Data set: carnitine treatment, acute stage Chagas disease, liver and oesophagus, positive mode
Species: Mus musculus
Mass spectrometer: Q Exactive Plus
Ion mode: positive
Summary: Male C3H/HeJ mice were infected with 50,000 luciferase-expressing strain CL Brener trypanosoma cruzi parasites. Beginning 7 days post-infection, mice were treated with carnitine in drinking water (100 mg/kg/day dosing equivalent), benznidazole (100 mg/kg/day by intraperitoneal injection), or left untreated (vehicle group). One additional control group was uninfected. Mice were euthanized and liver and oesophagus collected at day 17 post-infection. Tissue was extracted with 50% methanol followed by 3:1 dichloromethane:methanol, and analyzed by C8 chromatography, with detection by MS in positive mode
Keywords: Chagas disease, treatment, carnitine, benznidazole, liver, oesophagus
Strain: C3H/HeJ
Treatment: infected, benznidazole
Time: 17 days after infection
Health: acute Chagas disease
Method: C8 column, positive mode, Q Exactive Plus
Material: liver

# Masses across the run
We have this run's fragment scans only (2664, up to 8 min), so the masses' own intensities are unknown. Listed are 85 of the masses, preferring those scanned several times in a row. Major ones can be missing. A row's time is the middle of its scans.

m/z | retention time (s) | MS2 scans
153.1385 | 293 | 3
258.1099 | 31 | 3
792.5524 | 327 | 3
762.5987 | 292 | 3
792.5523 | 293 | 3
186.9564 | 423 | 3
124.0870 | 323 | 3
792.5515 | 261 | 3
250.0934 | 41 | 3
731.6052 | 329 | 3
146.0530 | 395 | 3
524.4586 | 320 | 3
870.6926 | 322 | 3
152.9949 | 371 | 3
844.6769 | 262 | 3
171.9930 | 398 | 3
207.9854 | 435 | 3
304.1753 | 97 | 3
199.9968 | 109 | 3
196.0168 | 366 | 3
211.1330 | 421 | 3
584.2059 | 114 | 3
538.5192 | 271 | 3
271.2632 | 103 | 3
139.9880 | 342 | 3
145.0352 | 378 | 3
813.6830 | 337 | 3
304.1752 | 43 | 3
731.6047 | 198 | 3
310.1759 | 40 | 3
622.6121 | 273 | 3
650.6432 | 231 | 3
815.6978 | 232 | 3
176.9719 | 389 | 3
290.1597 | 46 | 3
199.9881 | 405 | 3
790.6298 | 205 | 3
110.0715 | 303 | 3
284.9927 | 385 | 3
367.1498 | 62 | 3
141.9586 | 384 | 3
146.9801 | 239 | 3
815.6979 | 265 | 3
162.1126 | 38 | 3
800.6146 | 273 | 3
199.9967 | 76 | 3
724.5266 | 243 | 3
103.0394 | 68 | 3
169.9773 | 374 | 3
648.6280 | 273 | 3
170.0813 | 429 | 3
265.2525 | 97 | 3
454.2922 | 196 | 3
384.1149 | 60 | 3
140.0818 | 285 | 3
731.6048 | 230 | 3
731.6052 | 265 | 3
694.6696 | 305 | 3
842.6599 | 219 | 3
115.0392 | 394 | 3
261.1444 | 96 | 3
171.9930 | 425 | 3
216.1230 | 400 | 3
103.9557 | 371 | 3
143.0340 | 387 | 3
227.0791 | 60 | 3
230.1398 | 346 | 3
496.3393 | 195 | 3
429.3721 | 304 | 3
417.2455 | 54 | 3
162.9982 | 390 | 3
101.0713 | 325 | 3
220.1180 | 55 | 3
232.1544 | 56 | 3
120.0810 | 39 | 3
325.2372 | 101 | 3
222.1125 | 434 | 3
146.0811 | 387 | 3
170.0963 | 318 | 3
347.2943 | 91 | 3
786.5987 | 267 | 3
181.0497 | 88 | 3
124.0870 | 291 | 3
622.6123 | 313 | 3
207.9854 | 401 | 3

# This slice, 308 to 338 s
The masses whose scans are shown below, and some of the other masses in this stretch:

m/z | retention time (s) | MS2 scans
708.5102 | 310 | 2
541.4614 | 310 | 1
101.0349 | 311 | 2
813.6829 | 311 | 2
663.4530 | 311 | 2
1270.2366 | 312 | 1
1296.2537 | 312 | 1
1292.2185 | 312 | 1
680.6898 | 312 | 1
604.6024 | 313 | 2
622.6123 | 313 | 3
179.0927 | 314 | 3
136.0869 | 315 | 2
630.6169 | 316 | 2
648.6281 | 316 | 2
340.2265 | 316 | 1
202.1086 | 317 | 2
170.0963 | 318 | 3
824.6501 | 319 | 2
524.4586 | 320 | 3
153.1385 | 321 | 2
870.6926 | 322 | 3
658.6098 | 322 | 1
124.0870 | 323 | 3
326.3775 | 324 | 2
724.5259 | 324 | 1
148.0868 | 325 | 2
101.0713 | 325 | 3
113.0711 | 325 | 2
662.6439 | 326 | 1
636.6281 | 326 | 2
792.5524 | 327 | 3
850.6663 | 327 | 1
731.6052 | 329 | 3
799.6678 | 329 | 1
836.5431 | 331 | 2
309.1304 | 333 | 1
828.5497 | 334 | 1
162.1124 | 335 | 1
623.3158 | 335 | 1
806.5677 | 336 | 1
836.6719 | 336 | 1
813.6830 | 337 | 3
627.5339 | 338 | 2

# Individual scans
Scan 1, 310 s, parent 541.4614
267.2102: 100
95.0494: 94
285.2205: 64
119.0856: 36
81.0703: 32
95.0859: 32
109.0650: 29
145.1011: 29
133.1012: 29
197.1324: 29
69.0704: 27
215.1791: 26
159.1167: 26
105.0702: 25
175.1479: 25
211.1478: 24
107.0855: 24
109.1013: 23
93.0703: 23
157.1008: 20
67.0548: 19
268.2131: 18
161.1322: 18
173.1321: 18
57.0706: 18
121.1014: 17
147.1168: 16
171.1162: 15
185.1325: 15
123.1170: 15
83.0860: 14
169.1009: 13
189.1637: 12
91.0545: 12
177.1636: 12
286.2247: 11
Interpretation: Composition C36H61O3+; not identified further.
Annotated peaks: 57.0706 C4H9+; 67.0548 C5H7+; 69.0704 C5H9+; 81.0703 C6H9+; 83.0860 C6H11+; 91.0545 C7H7+; 93.0703 C7H9+; 95.0494 C6H7O+; 95.0859 C7H11+; 105.0702 C8H9+; 107.0855 C8H11+; 109.0650 C7H9O+; 109.1013 C8H13+; 119.0856 C9H11+; 121.1014 C9H13+; 123.1170 C9H15+; 133.1012 C10H13+; 145.1011 C11H13+; 147.1168 C11H15+; 157.1008 C12H13+; 159.1167 C12H15+; 161.1322 C12H17+; 169.1009 C13H13+; 171.1162 C13H15+; 173.1321 C13H17+; 175.1479 C13H19+; 177.1636 C13H21+; 185.1325 C14H17+; 189.1637 C14H21+; 197.1324 C15H17+; 211.1478 C16H19+; 215.1791 C16H23+; 267.2102 C20H27+; 285.2205 C20H29O+
Candidates for C36H60O3 [M+H]+, with the chance of each: 0.16 CCCCCCCCCCCCCCCC(=O)OCC=C(C)C=CC=C(C)C=CC12OC1(C)CCCC2(C)C; 0.84 other

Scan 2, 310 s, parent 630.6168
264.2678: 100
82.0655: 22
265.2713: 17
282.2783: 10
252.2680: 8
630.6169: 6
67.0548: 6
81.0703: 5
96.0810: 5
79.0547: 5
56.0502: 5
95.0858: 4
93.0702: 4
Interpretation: Composition C42H80NO2+; not identified further. Class: Sphingolipids.
Annotated peaks: 56.0502 C3H6N+; 67.0548 C5H7+; 79.0547 C6H7+; 81.0703 C6H9+; 82.0655 C5H8N+; 93.0702 C7H9+; 95.0858 C7H11+; 96.0810 C6H10N+; 252.2680 C17H34N+; 264.2678 C18H34N+; 630.6169 precursor

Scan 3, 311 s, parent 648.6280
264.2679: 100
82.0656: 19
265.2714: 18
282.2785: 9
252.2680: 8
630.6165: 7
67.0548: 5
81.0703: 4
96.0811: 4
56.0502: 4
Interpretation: Level 3: Cer 18:1;O2/24:1 | C42H81NO3 | [M+H]+.
Annotated peaks: 56.0502 C3H6N+; 67.0548 C5H7+; 81.0703 C6H9+; 82.0656 C5H8N+; 96.0811 C6H10N+; 252.2680 C17H34N+; 264.2679 C18H34N+; 282.2785 C18H36NO+

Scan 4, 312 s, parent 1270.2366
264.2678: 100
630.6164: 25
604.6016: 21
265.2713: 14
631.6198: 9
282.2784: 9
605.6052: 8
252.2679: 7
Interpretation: Probably Cer 40:0;O2, C40H81NO3, as [2M+Na]+. This ion alone may not settle the call.
Annotated peaks: 252.2679 C17H34N+; 282.2784 C18H36NO+

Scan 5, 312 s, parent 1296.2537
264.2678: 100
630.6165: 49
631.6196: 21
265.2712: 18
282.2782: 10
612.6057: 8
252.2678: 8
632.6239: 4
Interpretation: Comes out with scan 3, and the two masses fit one molecule, C42H81NO3, as [M+H]+ there and [2M+H]+ here. That would make the ion C84H163N2O6+.

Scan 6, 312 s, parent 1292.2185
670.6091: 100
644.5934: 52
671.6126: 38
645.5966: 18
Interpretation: Composition C84H159N2O6+; not identified further. This ion alone may not settle the call. Some main peaks are unassigned, so the spectrum may be mixed.

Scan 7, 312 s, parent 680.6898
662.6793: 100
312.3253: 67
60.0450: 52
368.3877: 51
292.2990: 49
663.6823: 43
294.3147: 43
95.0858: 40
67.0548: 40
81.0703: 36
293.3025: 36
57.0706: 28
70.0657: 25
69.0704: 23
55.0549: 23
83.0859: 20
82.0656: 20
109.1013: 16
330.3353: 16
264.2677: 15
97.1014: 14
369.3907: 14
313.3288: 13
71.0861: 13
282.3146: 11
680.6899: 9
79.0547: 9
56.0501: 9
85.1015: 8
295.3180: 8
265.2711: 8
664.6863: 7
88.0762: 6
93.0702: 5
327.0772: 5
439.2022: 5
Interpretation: C44H90NO3+; most likely C44H89NO3 as [M+H]+. No structure assigned. Class: Sphingolipids.
Annotated peaks: 55.0549 C4H7+; 56.0501 C3H6N+; 57.0706 C4H9+; 60.0450 C2H6NO+; 67.0548 C5H7+; 69.0704 C5H9+; 70.0657 C4H8N+; 71.0861 C5H11+; 79.0547 C6H7+; 81.0703 C6H9+; 82.0656 C5H8N+; 83.0859 C6H11+; 85.1015 C6H13+; 88.0762 C4H10NO+; 93.0702 C7H9+; 95.0858 C7H11+; 97.1014 C7H13+; 109.1013 C8H13+; 312.3253 C20H42NO+; 368.3877 C24H50NO+; 662.6793 C44H88NO2+ loss of H2O; 680.6899 precursor

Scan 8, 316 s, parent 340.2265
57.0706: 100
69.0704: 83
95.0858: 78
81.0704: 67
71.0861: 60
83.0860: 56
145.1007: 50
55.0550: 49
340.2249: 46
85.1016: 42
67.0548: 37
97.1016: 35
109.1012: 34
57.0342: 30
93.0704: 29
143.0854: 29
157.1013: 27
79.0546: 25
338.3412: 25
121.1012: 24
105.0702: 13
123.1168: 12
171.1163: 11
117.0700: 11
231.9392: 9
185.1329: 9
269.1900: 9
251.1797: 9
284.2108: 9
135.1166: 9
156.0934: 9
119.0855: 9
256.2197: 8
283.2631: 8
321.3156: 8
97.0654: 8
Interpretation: Level 4: C22H30NO2+.
Annotated peaks: 55.0550 C4H7+; 57.0342 C3H5O+; 57.0706 C4H9+; 67.0548 C5H7+; 69.0704 C5H9+; 71.0861 C5H11+; 79.0546 C6H7+; 81.0704 C6H9+; 83.0860 C6H11+; 85.1016 C6H13+; 93.0704 C7H9+; 95.0858 C7H11+; 97.0654 C6H9O+; 97.1016 C7H13+; 105.0702 C8H9+; 109.1012 C8H13+; 117.0700 C9H9+; 119.0855 C9H11+; 121.1012 C9H13+; 123.1168 C9H15+; 135.1166 C10H15+; 143.0854 C11H11+ loss of C11H19NO2; 145.1007 C11H13+ loss of C11H17NO2; 157.1013 C12H13+ loss of C10H17NO2; 171.1163 C13H15+ loss of C9H15NO2; 185.1329 C14H17+ loss of C8H13NO2; 251.1797 C19H23+ loss of C3H7NO2; 269.1900 C19H25O+ loss of C3H5NO; 340.2249 precursor

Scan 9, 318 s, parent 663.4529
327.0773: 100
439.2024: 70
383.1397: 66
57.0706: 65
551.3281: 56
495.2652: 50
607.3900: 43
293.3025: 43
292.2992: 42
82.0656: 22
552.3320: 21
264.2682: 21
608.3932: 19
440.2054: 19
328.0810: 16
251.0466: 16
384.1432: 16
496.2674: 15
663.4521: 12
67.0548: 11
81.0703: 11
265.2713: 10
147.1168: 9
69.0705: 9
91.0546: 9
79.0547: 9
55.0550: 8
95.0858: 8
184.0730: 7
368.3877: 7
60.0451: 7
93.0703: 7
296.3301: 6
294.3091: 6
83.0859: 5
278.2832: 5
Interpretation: Likely Tris(2,4-di-tert-butylphenyl)phosphate, CC(C)(C)c1ccc(OP(=O)(Oc2ccc(C(C)(C)C)cc2C(C)(C)C)Oc2ccc(C(C)(C)C)cc2C(C)(C)C)c(C(C)(C)C)c1 or a close isomer (C42H63O4P, [M+H]+). Class: Organic phosphoric acids and derivatives.
Annotated peaks: 55.0550 C4H7+; 57.0706 C4H9+; 67.0548 C5H7+; 69.0705 C5H9+; 79.0547 C6H7+; 81.0703 C6H9+; 83.0859 C6H11+; 91.0546 C7H7+; 93.0703 C7H9+; 95.0858 C7H11+; 147.1168 C11H15+; 251.0466 C12H12O4P+; 327.0773 C18H16O4P+; 383.1397 C22H24O4P+; 439.2024 C26H32O4P+; 495.2652 C30H40O4P+ loss of C12H24; 551.3281 C34H48O4P+ loss of C8H16; 607.3900 C38H56O4P+ loss of C4H8; 663.4521 precursor
Candidates for C42H63O4P [M+H]+, with the chance of each: 0.47 Tris(2,4-di-tert-butylphenyl)phosphate, CC(C)(C)c1ccc(OP(=O)(Oc2ccc(C(C)(C)C)cc2C(C)(C)C)Oc2ccc(C(C)(C)C)cc2C(C)(C)C)c(C(C)(C)C)c1; 0.05 tris(3,5-ditert-butylphenyl) phosphate, CC(C)(C)c1cc(OP(=O)(Oc2cc(C(C)(C)C)cc(C(C)(C)C)c2)Oc2cc(C(C)(C)C)cc(C(C)(C)C)c2)cc(C(C)(C)C)c1; 0.05 tris[2-(2,4,4-trimethylpentan-2-yl)phenyl] phosphate, CC(C)(C)CC(C)(C)c1ccccc1OP(=O)(Oc1ccccc1C(C)(C)CC(C)(C)C)Oc1ccccc1C(C)(C)CC(C)(C)C; 0.43 other

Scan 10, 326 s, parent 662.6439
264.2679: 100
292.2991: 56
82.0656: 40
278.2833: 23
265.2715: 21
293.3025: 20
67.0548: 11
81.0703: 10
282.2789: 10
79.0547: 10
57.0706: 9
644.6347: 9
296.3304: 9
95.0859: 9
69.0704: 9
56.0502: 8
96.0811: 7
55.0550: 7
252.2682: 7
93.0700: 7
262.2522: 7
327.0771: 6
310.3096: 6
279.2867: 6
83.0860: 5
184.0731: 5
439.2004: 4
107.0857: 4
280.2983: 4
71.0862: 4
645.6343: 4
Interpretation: Fragments are those of a ceramide. Mass fits Cer 43:2;O2, C43H83NO3, as [M+H]+.
Annotated peaks: 55.0550 C4H7+; 56.0502 C3H6N+; 57.0706 C4H9+; 67.0548 C5H7+; 69.0704 C5H9+; 71.0862 C5H11+; 79.0547 C6H7+; 81.0703 C6H9+; 82.0656 C5H8N+; 83.0860 C6H11+; 93.0700 C7H9+; 95.0859 C7H11+; 96.0811 C6H10N+; 107.0857 C8H11+; 252.2682 C17H34N+; 262.2522 C18H32N+; 264.2679 C18H34N+; 282.2789 C18H36NO+; 292.2991 C20H38N+; 296.3304 C20H42N+; 310.3096 C20H40NO+; 644.6347 C43H82NO2+ loss of H2O

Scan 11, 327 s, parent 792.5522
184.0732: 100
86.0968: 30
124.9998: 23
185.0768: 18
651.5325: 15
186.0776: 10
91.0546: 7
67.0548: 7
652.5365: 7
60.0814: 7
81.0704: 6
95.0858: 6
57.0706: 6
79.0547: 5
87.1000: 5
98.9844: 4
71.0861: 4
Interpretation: Composition C45H79NO8P+; not identified further. Class: Glycerophospholipids.
Annotated peaks: 57.0706 C4H9+; 60.0814 C3H10N+; 67.0548 C5H7+; 71.0861 C5H11+; 79.0547 C6H7+; 81.0704 C6H9+; 86.0968 C5H12N+; 91.0546 C7H7+; 95.0858 C7H11+; 98.9844 H4O4P+; 124.9998 C2H6O4P+; 184.0732 C5H15NO4P+

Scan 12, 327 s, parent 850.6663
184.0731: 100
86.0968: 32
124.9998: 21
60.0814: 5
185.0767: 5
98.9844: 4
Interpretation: [M+H]+ of PC O-42:5, C50H92NO7P (rule-based lipid annotation).
Annotated peaks: 60.0814 C3H10N+; 86.0968 C5H12N+; 98.9844 H4O4P+; 124.9998 C2H6O4P+; 184.0731 C5H15NO4P+

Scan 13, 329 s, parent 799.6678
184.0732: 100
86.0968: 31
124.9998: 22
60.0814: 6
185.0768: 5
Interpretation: Level 3: SM 41:2;O2 | C46H91N2O6P | [M+H]+.
Annotated peaks: 60.0814 C3H10N+; 86.0968 C5H12N+; 124.9998 C2H6O4P+; 184.0732 C5H15NO4P+

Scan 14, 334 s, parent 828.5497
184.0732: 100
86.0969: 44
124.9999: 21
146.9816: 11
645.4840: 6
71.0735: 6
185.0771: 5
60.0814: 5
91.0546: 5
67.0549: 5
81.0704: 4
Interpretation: Best ion formula, uncertain: C46H80NNaO8P+. Class: Glycerophospholipids.
Annotated peaks: 60.0814 C3H10N+; 67.0549 C5H7+; 81.0704 C6H9+; 86.0969 C5H12N+; 91.0546 C7H7+; 146.9816 C2H5NaO4P+

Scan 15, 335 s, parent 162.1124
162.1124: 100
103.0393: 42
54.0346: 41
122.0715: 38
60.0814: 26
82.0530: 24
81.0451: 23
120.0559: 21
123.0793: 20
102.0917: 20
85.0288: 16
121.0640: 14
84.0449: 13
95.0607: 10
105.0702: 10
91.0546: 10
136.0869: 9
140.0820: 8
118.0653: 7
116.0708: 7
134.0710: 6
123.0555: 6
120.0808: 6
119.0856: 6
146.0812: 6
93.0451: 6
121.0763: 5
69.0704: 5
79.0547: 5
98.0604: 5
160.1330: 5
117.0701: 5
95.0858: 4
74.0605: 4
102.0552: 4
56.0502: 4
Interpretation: Best ion formula, uncertain: C7H16NO3+.

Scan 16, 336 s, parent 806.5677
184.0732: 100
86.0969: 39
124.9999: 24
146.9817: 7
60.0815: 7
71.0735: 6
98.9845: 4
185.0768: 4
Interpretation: Probably PC 38:6, C46H80NO8P, as [M+H]+.
Annotated peaks: 60.0815 C3H10N+; 86.0969 C5H12N+; 98.9845 H4O4P+; 124.9999 C2H6O4P+; 184.0732 C5H15NO4P+

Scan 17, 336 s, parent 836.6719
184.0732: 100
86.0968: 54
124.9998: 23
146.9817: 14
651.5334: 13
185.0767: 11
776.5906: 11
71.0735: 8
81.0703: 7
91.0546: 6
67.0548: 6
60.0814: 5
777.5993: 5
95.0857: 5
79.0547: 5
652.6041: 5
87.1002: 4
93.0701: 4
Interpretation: By mass alone: 95.0857 C7H11+, 91.0546 C7H7+, 86.0968 C5H12N+, 81.0703 C6H9+, 67.0548 C5H7+, 60.0814 C3H10N+.

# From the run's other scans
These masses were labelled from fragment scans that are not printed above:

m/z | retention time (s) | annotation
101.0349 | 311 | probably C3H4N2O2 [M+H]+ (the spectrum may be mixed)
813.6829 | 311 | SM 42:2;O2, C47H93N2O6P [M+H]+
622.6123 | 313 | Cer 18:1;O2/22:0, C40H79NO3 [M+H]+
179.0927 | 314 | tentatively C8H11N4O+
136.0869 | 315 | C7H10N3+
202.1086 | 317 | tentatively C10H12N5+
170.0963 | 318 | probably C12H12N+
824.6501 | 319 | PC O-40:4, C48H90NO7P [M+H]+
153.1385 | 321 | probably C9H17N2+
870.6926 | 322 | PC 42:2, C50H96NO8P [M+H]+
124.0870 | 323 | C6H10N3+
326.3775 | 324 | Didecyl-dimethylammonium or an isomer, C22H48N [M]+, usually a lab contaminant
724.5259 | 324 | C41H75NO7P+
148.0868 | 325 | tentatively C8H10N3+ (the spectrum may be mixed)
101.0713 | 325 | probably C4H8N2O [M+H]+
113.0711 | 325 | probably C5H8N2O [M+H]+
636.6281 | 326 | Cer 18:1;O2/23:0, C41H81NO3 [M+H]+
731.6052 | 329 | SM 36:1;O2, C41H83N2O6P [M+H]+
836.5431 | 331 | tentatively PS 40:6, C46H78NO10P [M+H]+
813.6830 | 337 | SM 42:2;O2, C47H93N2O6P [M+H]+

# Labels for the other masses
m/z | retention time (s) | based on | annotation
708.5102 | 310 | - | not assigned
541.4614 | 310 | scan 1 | C36H61O3+
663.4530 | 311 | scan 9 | likely Tris(2,4-di-tert-butylphenyl)phosphate or an isomer, C42H63O4P [M+H]+, usually a lab contaminant
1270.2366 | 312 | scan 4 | likely Cer 40:0;O2, C40H81NO3 [2M+Na]+
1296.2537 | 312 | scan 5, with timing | probably [2M+H]+ of the molecule that gives 648.6281 (Cer 18:1;O2/24:1)
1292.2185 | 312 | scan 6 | probably C84H159N2O6+ (the spectrum may be mixed)
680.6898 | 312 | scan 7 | probably C44H89NO3 [M+H]+
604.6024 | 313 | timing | probably [M+H-H2O]+ of the molecule that gives 622.6123 (Cer 18:1;O2/22:0)
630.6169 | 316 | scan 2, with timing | probably [M+H-H2O]+ of the molecule that gives 648.6281 (Cer 18:1;O2/24:1)
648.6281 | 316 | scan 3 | Cer 18:1;O2/24:1, C42H81NO3 [M+H]+
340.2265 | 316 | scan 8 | C22H30NO2+
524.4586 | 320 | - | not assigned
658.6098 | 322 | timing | probably [M+Na]+ of the molecule that gives 636.6281 (Cer 18:1;O2/23:0)
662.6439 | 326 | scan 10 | Cer 43:2;O2, C43H83NO3 [M+H]+
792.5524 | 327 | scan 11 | C45H79NO8P+
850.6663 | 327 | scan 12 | PC O-42:5, C50H92NO7P [M+H]+
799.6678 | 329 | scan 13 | SM 41:2;O2, C46H91N2O6P [M+H]+
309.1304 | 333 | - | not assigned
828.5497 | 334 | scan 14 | tentatively C46H80NNaO8P+
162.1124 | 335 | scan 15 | tentatively C7H16NO3+
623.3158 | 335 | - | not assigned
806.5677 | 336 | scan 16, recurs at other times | likely PC 38:6, C46H80NO8P [M+H]+ (perhaps background, or a peak's tail)
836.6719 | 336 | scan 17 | not assigned
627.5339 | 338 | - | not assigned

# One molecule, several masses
- At 313 s, 2 masses probably come from one molecule, Cer 18:1;O2/22:0 (C40H79NO3): 622.6123 [M+H]+ and 604.6024 [M+H-H2O]+.
- At 316 s, 3 masses probably come from one molecule, Cer 18:1;O2/24:1 (C42H81NO3): 648.6281 [M+H]+, 630.6169 [M+H-H2O]+ and 1296.2537 [2M+H]+.
- At 326 s, 2 masses probably come from one molecule, Cer 18:1;O2/23:0 (C41H81NO3): 636.6281 [M+H]+ and 658.6098 [M+Na]+.